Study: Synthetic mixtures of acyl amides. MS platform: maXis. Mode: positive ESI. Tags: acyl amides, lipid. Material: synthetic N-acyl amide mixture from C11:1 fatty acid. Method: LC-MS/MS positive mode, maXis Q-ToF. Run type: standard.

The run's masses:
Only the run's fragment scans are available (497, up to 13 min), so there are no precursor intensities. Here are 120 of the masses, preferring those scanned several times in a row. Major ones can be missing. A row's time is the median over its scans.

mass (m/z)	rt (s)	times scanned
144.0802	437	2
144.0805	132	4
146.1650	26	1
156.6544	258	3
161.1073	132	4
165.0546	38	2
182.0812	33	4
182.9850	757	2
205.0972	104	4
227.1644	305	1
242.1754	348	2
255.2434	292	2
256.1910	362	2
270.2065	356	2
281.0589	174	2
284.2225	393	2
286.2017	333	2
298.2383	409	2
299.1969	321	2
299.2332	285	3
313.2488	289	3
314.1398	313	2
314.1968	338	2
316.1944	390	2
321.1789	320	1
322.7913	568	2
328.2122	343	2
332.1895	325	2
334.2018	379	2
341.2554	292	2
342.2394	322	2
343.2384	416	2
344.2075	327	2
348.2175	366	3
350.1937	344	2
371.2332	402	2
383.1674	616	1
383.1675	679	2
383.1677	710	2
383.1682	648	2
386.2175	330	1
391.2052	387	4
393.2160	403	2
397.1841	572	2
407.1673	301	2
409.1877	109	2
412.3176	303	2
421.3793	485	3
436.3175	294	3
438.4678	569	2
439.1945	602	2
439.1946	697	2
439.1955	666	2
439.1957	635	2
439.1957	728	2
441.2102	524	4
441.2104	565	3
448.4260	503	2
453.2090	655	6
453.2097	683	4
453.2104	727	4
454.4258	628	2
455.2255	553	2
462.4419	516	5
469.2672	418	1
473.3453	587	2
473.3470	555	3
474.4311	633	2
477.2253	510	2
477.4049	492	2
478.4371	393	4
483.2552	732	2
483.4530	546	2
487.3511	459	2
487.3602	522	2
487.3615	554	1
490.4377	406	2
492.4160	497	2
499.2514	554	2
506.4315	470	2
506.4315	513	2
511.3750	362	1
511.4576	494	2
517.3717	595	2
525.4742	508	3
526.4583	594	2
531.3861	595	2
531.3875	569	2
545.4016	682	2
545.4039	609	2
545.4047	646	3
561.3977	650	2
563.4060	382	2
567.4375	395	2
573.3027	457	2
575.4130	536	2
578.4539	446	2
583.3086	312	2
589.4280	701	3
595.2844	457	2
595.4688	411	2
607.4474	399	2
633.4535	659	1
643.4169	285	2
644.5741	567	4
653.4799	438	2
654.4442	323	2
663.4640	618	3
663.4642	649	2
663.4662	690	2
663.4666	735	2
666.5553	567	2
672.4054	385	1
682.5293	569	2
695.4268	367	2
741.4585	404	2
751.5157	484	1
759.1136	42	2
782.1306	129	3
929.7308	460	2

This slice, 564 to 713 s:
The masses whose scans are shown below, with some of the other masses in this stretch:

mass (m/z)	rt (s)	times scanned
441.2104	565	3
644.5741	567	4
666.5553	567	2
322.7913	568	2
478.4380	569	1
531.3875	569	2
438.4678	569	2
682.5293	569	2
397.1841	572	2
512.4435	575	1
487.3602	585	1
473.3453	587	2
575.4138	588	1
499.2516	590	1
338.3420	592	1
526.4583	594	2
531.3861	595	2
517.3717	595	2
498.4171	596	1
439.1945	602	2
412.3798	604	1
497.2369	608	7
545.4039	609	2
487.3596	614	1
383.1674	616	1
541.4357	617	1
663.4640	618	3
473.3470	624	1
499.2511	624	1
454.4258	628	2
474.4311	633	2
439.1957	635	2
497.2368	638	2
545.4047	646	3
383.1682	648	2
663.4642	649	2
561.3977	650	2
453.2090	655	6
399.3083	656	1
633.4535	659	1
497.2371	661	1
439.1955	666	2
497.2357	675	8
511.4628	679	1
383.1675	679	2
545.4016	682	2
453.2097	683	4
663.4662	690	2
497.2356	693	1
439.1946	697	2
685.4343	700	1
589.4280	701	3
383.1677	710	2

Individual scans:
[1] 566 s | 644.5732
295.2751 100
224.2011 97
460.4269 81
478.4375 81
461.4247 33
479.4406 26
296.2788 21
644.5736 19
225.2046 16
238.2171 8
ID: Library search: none. Ranked ion formulas (unconfirmed): C40H74N3O3+ 0.31.

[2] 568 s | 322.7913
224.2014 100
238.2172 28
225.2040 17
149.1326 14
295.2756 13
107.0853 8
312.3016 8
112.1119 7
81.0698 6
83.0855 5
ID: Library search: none. No formula scored well. By mass alone: 112.1119 C7H14N+, 107.0853 C8H11+, 81.0698 C6H9+.

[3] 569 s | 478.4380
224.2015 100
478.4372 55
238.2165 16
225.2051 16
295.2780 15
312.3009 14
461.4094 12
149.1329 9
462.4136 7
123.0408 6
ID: Ion C29H56N3O2+, likely [M+H]+ of C29H55N3O2; structure open.

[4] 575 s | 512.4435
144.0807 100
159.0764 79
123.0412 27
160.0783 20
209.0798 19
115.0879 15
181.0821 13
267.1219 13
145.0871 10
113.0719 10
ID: Ion C29H58N3O4+, likely [M+H]+ of C29H57N3O4; structure open. This scan alone may not settle the call.
Annotated peaks: 144.0807 = C10H10N+; 159.0764 = C6H11N2O3+; 209.0798 = C11H13O4+

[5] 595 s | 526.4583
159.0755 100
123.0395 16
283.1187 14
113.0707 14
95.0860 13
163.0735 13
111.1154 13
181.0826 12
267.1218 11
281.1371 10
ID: Ion C30H60N3O4+, likely [M+H]+ of C30H59N3O4; structure open. Class: Carboxylic acids and derivatives.
Candidates for C30H59N3O4 [M+H]+, with the chance of each: 0.11 5-(carbamoylamino)-2-(tetracosanoylamino)pentanoic acid, CCCCCCCCCCCCCCCCCCCCCCCC(=O)NC(CCCNC(N)=O)C(=O)O (in silico); 0.89 none of these
Annotated peaks: 95.0860 = C7H11+; 113.0707 = C5H9N2O+; 159.0755 = C6H11N2O3+; 163.0735 = C8H9N3O+•

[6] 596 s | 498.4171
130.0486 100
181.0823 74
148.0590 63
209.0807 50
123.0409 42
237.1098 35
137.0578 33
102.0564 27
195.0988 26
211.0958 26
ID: Best ion formula, uncertain: C29H56NO5+. This scan alone may not settle the call. Much of the strong signal is not assigned to this ion.

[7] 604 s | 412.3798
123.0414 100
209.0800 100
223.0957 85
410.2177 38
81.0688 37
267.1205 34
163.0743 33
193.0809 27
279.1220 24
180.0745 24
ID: Ion formula C25H50NO3+; adduct and structure open. This scan alone may not settle the call. Much of the strong signal is not assigned to this ion.

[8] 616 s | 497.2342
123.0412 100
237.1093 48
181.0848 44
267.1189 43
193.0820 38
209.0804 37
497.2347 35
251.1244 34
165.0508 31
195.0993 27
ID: Best ion formula, uncertain: C23H38NaO10+.
Annotated peaks: 181.0848 = C10H13O3+; 195.0993 = C9H16NaO3+; 209.0804 = C11H13O4+; 237.1093 = C11H18NaO4+; 251.1244 = C12H20NaO4+; 267.1189 = C12H20NaO5+

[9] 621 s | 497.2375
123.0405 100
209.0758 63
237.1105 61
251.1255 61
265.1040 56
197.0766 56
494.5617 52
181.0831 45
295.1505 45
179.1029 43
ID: Best ion formula, uncertain: C23H38NaO10+. This scan alone may not settle the call.
Annotated peaks: 179.1029 = C9H16NaO2+; 181.0831 = C8H14NaO3+; 237.1105 = C13H17O4+; 251.1255 = C12H20NaO4+; 265.1040 = C12H18NaO5+; 295.1505 = C14H24NaO5+

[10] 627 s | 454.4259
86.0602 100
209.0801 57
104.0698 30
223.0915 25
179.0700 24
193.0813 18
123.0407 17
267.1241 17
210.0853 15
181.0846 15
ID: Ion C28H56NO3+, likely [M+H]+ of C28H55NO3; structure open.

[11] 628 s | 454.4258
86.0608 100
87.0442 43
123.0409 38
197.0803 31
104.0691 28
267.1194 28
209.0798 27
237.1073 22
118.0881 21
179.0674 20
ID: Ion formula C28H56NO3+; adduct and structure open. Much of the strong signal is not assigned to this ion.

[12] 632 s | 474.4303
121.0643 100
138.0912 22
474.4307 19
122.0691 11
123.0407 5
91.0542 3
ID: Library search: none. Ranked ion formulas (unconfirmed): C31H56NO2+ 0.61. The first would be C31H55NO2 as [M+H]+. Assuming C31H56NO2+: assigned ions: 138.0912 C8H12NO+, 121.0643 C8H9O+.

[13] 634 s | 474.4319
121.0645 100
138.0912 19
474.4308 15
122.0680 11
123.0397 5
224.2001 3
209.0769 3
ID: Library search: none. Ranked ion formulas (unconfirmed): C31H56NO2+ 0.67. The first would be C31H55NO2 as [M+H]+. Assuming C31H56NO2+: fragment formulas: 138.0912 C8H12NO+, 121.0645 C8H9O+.

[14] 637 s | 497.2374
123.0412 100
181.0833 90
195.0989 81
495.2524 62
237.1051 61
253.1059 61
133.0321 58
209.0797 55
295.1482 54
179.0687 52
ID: Best ion formula, uncertain: C23H38NaO10+. This scan alone may not settle the call.
Annotated peaks: 181.0833 = C8H14NaO3+; 195.0989 = C9H16NaO3+; 209.0797 = C11H13O4+; 253.1059 = C13H17O5+

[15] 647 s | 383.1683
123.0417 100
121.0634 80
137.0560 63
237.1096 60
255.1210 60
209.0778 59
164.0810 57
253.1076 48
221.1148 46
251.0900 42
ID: Ion C17H28NaO8+, likely [M+Na]+ of C17H28O8; structure open.
Annotated peaks: 137.0560 = C6H10NaO2+; 209.0778 = C9H14NaO4+; 221.1148 = C11H18NaO3+; 237.1096 = C11H18NaO4+; 253.1076 = C13H17O5+; 255.1210 = C13H19O5+

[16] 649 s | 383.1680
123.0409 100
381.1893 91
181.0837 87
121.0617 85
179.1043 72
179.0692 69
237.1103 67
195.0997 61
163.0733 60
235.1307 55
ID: Ion C17H28NaO8+, likely [M+Na]+ of C17H28O8; structure open.
Annotated peaks: 121.0617 = C6H10NaO+; 163.0733 = C8H12NaO2+; 179.0692 = C10H11O3+; 179.1043 = C9H16NaO2+; 181.0837 = C8H14NaO3+; 195.0997 = C9H16NaO3+; 235.1307 = C12H20NaO3+; 237.1103 = C11H18NaO4+

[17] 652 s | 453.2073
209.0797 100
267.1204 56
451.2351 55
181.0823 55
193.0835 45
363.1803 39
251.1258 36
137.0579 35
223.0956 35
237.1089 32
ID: Best ion formula, uncertain: C21H34NaO9+. This scan alone may not settle the call.
Annotated peaks: 137.0579 = C6H10NaO2+; 181.0823 = C8H14NaO3+; 193.0835 = C9H14NaO3+; 209.0797 = C11H13O4+; 223.0956 = C12H15O4+; 237.1089 = C11H18NaO4+; 251.1258 = C12H20NaO4+; 267.1204 = C12H20NaO5+; 363.1803 = C20H27O6+

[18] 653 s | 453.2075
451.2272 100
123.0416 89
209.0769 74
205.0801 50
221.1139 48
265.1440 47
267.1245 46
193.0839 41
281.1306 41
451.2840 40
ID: Best ion formula, uncertain: C21H34NaO9+. This scan alone may not settle the call.

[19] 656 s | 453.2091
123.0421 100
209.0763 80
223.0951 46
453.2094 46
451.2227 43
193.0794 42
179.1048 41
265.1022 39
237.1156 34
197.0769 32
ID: Best ion formula, uncertain: C21H34NaO9+. This scan alone may not settle the call.
Annotated peaks: 179.1048 = C9H16NaO2+; 223.0951 = C12H15O4+; 453.2094 = C21H34NaO9+ (precursor)

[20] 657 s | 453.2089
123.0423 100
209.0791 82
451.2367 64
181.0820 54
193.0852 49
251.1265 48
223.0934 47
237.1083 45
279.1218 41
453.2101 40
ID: Best ion formula, uncertain: C21H34NaO9+. This scan alone may not settle the call.
Annotated peaks: 193.0852 = C11H13O3+; 223.0934 = C10H16NaO4+; 237.1083 = C11H18NaO4+; 251.1265 = C14H19O4+; 279.1218 = C15H19O5+; 453.2101 = C21H34NaO9+ (precursor)

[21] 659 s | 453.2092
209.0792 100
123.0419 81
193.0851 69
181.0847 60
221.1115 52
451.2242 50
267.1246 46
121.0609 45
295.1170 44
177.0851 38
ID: Best ion formula, uncertain: C21H34NaO9+. This scan alone may not settle the call.

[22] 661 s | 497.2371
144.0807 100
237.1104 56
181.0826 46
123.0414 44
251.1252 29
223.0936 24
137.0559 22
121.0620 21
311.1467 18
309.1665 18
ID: Ion C23H38NaO10+, likely [M+Na]+ of C23H38O10; structure open. This scan alone may not settle the call.
Annotated peaks: 121.0620 = C6H10NaO+; 181.0826 = C8H14NaO3+; 223.0936 = C10H16NaO4+; 251.1252 = C12H20NaO4+; 309.1665 = C15H26NaO5+; 311.1467 = C14H24NaO6+

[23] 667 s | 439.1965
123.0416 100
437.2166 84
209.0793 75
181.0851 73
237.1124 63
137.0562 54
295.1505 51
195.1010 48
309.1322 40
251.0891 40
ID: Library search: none. No formula scored well.

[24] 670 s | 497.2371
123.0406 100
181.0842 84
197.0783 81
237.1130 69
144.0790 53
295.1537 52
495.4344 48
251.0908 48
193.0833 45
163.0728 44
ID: Ion C23H38NaO10+, likely [M+Na]+ of C23H38O10; structure open. This scan alone may not settle the call.
Annotated peaks: 163.0728 = C8H12NaO2+; 193.0833 = C9H14NaO3+; 197.0783 = C8H14NaO4+; 251.0908 = C13H15O5+; 295.1537 = C16H23O5+

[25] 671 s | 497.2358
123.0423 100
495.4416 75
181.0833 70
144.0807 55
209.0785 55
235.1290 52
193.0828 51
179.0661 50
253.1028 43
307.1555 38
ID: Ion C23H38NaO10+, likely [M+Na]+ of C23H38O10; structure open. This scan alone may not settle the call.
Annotated peaks: 181.0833 = C8H14NaO3+; 193.0828 = C9H14NaO3+; 209.0785 = C9H14NaO4+; 235.1290 = C12H20NaO3+

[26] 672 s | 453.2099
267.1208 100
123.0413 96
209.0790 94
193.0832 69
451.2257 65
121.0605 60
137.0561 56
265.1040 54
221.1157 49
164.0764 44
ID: Best ion formula, uncertain: C21H34NaO9+.
Annotated peaks: 137.0561 = C6H10NaO2+; 193.0832 = C9H14NaO3+; 209.0790 = C9H14NaO4+; 265.1040 = C12H18NaO5+; 267.1208 = C12H20NaO5+

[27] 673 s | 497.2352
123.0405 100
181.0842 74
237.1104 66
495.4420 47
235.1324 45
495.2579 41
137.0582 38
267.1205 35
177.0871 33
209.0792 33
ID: Best ion formula, uncertain: C23H38NaO10+. This scan alone may not settle the call.

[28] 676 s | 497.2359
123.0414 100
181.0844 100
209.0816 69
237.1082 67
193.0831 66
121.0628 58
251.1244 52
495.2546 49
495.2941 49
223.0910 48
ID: Best ion formula, uncertain: C23H38NaO10+. This scan alone may not settle the call.

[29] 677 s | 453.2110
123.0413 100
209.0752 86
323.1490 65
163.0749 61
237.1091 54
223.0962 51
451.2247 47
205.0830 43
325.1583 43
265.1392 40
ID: Best ion formula, uncertain: C21H34NaO9+. This scan alone may not settle the call.
Annotated peaks: 163.0749 = C10H11O2+; 205.0830 = C10H14NaO3+; 223.0962 = C12H15O4+; 237.1091 = C11H18NaO4+; 323.1490 = C17H23O6+

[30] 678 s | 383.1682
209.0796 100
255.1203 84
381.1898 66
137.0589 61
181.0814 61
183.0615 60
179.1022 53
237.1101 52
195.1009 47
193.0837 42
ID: Best ion formula, uncertain: C17H28NaO8+.
Annotated peaks: 137.0589 = C8H9O2+; 183.0615 = C7H12NaO4+; 193.0837 = C9H14NaO3+; 195.1009 = C11H15O3+; 209.0796 = C11H13O4+; 237.1101 = C11H18NaO4+; 255.1203 = C11H20NaO5+

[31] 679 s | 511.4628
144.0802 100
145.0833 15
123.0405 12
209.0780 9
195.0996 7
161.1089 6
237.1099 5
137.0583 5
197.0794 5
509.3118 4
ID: Tentatively tryptamine-C24:0, CCCCCCCCCCCCCCCCCCCCCCCC(=O)NCCc1c[nH]c2ccccc12 or a related isomer (C34H58N2O, [M+H]+). Class: Indoles and derivatives.
Annotated peaks: 144.0802 = C10H10N+

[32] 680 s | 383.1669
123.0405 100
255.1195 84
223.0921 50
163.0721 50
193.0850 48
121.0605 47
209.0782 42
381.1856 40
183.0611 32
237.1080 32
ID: Best ion formula, uncertain: C17H28NaO8+. This scan alone may not settle the call.

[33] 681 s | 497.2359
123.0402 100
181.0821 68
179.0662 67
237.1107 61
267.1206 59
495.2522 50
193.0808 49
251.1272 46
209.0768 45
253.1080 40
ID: Best ion formula, uncertain: C23H38NaO10+. This scan alone may not settle the call.

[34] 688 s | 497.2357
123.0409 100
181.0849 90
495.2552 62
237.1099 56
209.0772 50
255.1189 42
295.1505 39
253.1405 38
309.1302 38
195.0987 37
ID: Best ion formula, uncertain: C23H38NaO10+.
Annotated peaks: 181.0849 = C10H13O3+; 195.0987 = C9H16NaO3+; 209.0772 = C9H14NaO4+; 237.1099 = C11H18NaO4+; 253.1405 = C12H22NaO4+; 255.1189 = C11H20NaO5+; 295.1505 = C14H24NaO5+; 309.1302 = C14H22NaO6+

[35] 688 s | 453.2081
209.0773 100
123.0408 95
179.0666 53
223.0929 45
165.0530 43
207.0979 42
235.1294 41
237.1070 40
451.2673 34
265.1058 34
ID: Ion C21H34NaO9+, likely [M+Na]+ of C21H34O9; structure open.
Annotated peaks: 179.0666 = C8H12NaO3+; 207.0979 = C10H16NaO3+; 209.0773 = C9H14NaO4+; 223.0929 = C10H16NaO4+; 235.1294 = C12H20NaO3+; 265.1058 = C14H17O5+

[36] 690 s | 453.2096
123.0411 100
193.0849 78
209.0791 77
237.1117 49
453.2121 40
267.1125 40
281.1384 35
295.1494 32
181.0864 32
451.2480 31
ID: Best ion formula, uncertain: C21H34NaO9+.
Annotated peaks: 181.0864 = C10H13O3+; 193.0849 = C11H13O3+; 237.1117 = C13H17O4+; 281.1384 = C15H21O5+; 453.2121 = C21H34NaO9+ (precursor)

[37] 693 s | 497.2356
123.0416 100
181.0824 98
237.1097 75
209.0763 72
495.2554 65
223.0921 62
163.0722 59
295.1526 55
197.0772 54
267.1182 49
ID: Ion C23H38NaO10+, likely [M+Na]+ of C23H38O10; structure open. This scan alone may not settle the call.
Annotated peaks: 163.0722 = C8H12NaO2+; 181.0824 = C8H14NaO3+; 197.0772 = C8H14NaO4+; 237.1097 = C11H18NaO4+; 295.1526 = C16H23O5+

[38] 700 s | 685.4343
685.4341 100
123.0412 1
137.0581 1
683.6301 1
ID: Ion formula C42H63NaO4P+; adduct and structure open. This ion alone may not settle the call.

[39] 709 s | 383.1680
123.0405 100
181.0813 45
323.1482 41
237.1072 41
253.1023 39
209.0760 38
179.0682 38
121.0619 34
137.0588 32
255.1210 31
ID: Ion C17H28NaO8+, likely [M+Na]+ of C17H28O8; structure open. This scan alone may not settle the call.
Annotated peaks: 121.0619 = C6H10NaO+; 137.0588 = C8H9O2+; 179.0682 = C8H12NaO3+; 255.1210 = C13H19O5+; 323.1482 = C17H23O6+

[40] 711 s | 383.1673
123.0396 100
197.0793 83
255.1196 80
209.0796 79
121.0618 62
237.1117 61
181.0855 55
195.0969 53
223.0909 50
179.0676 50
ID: Ion C17H28NaO8+, likely [M+Na]+ of C17H28O8; structure open.
Annotated peaks: 121.0618 = C6H10NaO+; 179.0676 = C8H12NaO3+; 181.0855 = C10H13O3+; 209.0796 = C11H13O4+; 237.1117 = C13H17O4+; 255.1196 = C11H20NaO5+

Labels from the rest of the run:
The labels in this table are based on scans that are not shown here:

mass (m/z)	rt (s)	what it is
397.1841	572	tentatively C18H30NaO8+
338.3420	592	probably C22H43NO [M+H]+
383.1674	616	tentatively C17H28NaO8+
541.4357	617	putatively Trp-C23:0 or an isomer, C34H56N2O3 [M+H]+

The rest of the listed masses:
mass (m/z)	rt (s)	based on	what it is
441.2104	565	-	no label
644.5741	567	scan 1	no label
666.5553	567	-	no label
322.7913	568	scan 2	no label
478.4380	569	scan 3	probably C29H55N3O2 [M+H]+
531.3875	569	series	probably a PEG-type polymer or detergent, in a series with steps of C2H4O
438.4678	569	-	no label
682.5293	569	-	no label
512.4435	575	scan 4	probably C29H57N3O4 [M+H]+
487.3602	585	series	probably a PEG-type polymer or detergent, in a series with steps of C2H4O
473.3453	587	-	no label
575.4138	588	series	probably a PEG-type polymer or detergent, in a series with steps of C2H4O
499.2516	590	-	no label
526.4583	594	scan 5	probably C30H59N3O4 [M+H]+
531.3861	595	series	probably a PEG-type polymer or detergent, in a series with steps of C2H4O
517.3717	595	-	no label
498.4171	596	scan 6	tentatively C29H56NO5+ (the spectrum may be mixed)
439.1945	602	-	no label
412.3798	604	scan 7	probably C25H50NO3+ (the spectrum may be mixed)
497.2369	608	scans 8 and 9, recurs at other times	tentatively C23H38NaO10+ (perhaps background, or a peak's tail)
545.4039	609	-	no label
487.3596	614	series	probably a PEG-type polymer or detergent, in a series with steps of C2H4O
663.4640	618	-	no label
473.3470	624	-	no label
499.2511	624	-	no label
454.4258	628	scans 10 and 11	probably C28H55NO3 [M+H]+
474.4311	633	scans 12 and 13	no label
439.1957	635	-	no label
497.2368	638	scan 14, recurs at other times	tentatively C23H38NaO10+ (perhaps background, or a peak's tail)
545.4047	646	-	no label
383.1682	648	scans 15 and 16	probably C17H28O8 [M+Na]+
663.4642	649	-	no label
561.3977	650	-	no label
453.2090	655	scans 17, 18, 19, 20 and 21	tentatively C21H34NaO9+
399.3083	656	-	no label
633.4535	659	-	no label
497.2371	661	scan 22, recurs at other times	probably C23H38O10 [M+Na]+ (perhaps background, or a peak's tail)
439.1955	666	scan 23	no label
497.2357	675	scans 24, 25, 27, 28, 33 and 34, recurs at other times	probably C23H38O10 [M+Na]+ (perhaps background, or a peak's tail)
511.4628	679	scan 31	tentatively tryptamine-C24:0 or an isomer, C34H58N2O [M+H]+
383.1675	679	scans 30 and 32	tentatively C17H28NaO8+
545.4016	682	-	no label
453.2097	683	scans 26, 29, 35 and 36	probably C21H34O9 [M+Na]+
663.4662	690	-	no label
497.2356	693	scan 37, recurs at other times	probably C23H38O10 [M+Na]+ (perhaps background, or a peak's tail)
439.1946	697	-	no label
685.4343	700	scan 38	probably C42H63NaO4P+
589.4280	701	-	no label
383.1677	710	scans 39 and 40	probably C17H28O8 [M+Na]+